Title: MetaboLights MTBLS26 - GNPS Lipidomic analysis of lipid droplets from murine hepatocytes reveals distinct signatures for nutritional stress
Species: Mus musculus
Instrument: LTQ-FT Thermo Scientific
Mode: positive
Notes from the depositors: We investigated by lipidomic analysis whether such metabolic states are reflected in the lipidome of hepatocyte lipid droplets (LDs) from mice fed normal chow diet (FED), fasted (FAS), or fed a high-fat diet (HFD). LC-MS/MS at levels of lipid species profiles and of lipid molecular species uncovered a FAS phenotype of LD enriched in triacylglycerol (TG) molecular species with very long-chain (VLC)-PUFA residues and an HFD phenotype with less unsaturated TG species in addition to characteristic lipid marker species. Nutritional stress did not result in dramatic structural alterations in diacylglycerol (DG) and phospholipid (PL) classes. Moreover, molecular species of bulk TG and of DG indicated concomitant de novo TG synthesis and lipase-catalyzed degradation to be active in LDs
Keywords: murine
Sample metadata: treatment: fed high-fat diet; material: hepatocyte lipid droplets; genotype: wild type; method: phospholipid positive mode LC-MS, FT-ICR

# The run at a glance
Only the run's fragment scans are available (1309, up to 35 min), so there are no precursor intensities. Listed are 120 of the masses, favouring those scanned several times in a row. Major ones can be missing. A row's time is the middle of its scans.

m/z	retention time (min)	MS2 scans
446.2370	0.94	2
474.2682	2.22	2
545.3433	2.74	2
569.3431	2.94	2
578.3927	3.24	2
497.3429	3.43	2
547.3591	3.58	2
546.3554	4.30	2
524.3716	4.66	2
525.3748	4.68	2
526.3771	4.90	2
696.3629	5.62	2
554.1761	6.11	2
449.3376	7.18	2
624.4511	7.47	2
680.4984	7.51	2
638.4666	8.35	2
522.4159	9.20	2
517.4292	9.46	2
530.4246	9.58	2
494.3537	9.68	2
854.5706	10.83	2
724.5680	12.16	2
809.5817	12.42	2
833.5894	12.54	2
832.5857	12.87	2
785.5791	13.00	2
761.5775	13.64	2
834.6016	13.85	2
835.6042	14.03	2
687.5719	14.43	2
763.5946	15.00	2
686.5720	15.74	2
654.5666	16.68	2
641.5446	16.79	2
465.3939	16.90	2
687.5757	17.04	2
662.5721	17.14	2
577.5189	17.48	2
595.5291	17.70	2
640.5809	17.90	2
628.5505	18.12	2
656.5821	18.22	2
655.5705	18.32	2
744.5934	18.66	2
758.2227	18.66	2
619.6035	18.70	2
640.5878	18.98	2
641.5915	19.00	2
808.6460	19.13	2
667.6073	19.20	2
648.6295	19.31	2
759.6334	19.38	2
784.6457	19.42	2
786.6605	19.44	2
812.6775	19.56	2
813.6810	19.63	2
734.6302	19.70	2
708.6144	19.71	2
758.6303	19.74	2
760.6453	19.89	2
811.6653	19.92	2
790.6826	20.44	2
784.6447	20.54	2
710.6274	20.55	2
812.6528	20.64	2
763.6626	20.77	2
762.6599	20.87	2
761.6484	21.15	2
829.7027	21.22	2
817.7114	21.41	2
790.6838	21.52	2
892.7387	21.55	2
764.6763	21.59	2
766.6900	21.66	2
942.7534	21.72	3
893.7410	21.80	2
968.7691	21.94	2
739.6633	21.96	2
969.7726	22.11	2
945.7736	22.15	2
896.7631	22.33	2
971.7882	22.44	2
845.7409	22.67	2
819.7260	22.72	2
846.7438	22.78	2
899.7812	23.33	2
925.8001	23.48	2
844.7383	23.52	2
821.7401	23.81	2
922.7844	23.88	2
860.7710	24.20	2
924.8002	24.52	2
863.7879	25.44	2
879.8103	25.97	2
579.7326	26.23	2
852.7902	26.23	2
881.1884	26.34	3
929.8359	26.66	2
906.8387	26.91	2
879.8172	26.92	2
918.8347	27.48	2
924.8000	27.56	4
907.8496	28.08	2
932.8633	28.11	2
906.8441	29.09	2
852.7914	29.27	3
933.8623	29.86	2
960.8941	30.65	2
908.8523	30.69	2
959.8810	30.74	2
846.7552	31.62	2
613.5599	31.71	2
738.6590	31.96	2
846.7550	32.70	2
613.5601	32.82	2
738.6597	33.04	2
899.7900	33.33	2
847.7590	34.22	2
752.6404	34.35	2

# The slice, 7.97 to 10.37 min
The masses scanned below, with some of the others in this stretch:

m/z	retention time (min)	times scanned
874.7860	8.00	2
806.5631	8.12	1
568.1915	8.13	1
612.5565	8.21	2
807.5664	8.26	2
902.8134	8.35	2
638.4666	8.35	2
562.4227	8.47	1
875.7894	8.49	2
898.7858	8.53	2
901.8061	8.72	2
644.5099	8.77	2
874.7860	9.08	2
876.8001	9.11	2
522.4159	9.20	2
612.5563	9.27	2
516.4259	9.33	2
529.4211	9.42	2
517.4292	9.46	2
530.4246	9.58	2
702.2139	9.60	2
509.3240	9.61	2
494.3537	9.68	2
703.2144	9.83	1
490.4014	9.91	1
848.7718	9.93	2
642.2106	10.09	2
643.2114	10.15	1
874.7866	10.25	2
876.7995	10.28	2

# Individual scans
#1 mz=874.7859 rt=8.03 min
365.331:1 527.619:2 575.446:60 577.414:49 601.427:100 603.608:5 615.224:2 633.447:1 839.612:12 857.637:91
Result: Tentative composition C55H104NO6+. This scan alone may not settle the call. Some main peaks are unassigned, so the spectrum may be mixed.

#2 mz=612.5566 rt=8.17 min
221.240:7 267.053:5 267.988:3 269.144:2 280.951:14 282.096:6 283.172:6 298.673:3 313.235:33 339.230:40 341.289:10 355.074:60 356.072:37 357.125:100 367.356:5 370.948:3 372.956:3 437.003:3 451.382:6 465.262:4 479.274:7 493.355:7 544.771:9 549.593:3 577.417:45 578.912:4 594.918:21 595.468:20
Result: Tentative composition C37H74NO5+. This scan alone may not settle the call. Some main peaks are unassigned, so the spectrum may be mixed.

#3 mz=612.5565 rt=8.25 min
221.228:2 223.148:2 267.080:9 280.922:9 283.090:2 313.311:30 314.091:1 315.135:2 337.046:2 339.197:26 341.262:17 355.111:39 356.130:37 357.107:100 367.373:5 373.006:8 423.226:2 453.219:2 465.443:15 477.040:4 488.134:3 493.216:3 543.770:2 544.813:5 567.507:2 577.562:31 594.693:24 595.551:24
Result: Tentative composition C37H74NO5+. This scan alone may not settle the call. Some main peaks are unassigned, so the spectrum may be mixed.

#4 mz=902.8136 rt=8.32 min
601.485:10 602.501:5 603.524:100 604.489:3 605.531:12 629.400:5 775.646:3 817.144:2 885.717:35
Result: Tentative composition C57H108NO6+.

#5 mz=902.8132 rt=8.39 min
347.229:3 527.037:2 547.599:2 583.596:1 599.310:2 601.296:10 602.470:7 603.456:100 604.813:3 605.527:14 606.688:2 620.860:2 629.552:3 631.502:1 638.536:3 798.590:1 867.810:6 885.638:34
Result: Tentative composition C57H108NO6+. This scan alone may not settle the call. Some main peaks are unassigned, so the spectrum may be mixed.

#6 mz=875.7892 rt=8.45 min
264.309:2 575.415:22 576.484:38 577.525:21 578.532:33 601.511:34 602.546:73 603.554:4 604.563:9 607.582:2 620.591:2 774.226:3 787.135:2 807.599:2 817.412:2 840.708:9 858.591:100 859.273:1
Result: Tentative composition C55H104NO6+. What was isolated is the M+1 isotope of that ion.

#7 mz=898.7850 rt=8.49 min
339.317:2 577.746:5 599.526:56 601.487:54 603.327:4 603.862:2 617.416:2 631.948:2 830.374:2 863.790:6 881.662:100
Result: Tentative composition C57H104NO6+.
Fragment ions:
  599.526 C36H71O6+
  601.487 C38H65O5+

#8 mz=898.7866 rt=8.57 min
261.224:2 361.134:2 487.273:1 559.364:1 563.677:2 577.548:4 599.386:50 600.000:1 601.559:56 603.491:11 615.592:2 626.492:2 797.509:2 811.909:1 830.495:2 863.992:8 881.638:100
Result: Tentative composition C57H104NO6+. Some main peaks are unassigned, so the spectrum may be mixed.

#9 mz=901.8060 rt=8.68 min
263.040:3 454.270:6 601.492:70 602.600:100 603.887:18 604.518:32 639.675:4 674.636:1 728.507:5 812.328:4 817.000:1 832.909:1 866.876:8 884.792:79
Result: Tentative composition C57H106NO6+. What was isolated is the M+1 isotope of that ion.

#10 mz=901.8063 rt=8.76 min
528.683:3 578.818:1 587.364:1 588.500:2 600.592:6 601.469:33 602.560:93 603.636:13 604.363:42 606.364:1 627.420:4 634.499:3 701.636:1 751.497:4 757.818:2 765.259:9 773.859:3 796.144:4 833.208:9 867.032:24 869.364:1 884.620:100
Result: Tentative composition C57H106NO6+. What was isolated is the M+1 isotope of that ion.

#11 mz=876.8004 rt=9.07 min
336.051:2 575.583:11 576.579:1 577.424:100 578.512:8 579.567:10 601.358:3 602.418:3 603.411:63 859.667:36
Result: Tentative composition C55H106NO6+. Some main peaks are unassigned, so the spectrum may be mixed.

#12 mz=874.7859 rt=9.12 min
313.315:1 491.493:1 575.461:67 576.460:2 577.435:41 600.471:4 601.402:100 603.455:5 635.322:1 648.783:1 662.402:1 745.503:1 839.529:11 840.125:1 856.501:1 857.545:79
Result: Tentative composition C55H104NO6+. This scan alone may not settle the call. Some main peaks are unassigned, so the spectrum may be mixed.

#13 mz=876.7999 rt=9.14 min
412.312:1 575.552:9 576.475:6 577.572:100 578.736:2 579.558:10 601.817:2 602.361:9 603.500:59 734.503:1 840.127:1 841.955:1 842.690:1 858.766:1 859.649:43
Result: Tentative composition C55H106NO6+. This scan alone may not settle the call.

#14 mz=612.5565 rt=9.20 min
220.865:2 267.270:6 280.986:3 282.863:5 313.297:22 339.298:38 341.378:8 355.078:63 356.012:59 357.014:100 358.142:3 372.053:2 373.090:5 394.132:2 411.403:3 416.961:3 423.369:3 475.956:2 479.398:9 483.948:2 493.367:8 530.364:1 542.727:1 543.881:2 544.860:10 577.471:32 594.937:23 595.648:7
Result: Tentative composition C37H74NO5+. This scan alone may not settle the call. Some main peaks are unassigned, so the spectrum may be mixed.

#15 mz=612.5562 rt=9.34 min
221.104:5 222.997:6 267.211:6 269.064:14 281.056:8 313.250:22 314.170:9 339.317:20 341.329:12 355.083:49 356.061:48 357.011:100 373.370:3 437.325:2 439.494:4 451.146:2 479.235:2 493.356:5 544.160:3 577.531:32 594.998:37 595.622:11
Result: Tentative composition C37H74NO5+. Some main peaks are unassigned, so the spectrum may be mixed.

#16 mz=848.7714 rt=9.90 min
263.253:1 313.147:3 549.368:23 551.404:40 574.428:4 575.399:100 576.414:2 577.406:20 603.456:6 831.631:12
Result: Tentative composition C53H102NO6+. Some main peaks are unassigned, so the spectrum may be mixed.

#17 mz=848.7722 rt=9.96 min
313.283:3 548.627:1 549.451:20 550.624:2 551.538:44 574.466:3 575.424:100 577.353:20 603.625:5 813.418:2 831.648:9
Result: Tentative composition C53H102NO6+. Some main peaks are unassigned, so the spectrum may be mixed.

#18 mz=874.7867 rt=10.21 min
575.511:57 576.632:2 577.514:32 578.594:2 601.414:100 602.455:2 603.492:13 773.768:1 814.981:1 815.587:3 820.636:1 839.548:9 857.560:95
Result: Tentative composition C55H104NO6+. Some main peaks are unassigned, so the spectrum may be mixed.

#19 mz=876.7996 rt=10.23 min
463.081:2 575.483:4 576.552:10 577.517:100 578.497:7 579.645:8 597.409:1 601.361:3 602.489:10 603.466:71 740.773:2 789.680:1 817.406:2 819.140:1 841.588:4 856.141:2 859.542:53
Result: Tentative composition C55H106NO6+.

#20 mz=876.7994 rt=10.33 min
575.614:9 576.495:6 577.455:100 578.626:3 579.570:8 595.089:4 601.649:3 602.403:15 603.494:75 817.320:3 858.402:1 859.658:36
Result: Tentative composition C55H106NO6+. This scan alone may not settle the call. Some main peaks are unassigned, so the spectrum may be mixed.

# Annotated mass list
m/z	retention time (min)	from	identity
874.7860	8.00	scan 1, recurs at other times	tentatively C55H104NO6+ (the spectrum may be mixed) (perhaps background, or a peak's tail)
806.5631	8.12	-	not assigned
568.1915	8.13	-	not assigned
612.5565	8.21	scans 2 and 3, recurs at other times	tentatively C37H74NO5+ (the spectrum may be mixed) (perhaps background, or a peak's tail)
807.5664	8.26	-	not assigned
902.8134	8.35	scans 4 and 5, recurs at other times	tentatively C57H108NO6+ (perhaps background, or a peak's tail)
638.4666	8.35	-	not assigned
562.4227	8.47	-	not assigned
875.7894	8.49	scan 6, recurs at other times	perhaps an isotope peak of C55H104NO6+ (perhaps background, or a peak's tail)
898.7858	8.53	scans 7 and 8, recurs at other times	tentatively C57H104NO6+ (perhaps background, or a peak's tail)
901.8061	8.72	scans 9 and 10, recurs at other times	perhaps an isotope peak of C57H106NO6+ (perhaps background, or a peak's tail)
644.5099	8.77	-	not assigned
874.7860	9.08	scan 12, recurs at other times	tentatively C55H104NO6+ (the spectrum may be mixed) (perhaps background, or a peak's tail)
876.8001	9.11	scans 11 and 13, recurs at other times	tentatively C55H106NO6+ (the spectrum may be mixed) (perhaps background, or a peak's tail)
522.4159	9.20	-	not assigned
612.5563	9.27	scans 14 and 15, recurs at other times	tentatively C37H74NO5+ (the spectrum may be mixed) (perhaps background, or a peak's tail)
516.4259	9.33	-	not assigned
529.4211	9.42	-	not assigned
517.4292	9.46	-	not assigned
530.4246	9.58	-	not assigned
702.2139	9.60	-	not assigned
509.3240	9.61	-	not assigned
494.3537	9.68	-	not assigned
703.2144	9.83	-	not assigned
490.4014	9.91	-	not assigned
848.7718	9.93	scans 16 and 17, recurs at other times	tentatively C53H102NO6+ (the spectrum may be mixed) (perhaps background, or a peak's tail)
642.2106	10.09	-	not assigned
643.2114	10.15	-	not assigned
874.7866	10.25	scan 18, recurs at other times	tentatively C55H104NO6+ (the spectrum may be mixed) (perhaps background, or a peak's tail)
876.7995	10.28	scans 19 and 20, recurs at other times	tentatively C55H106NO6+ (perhaps background, or a peak's tail)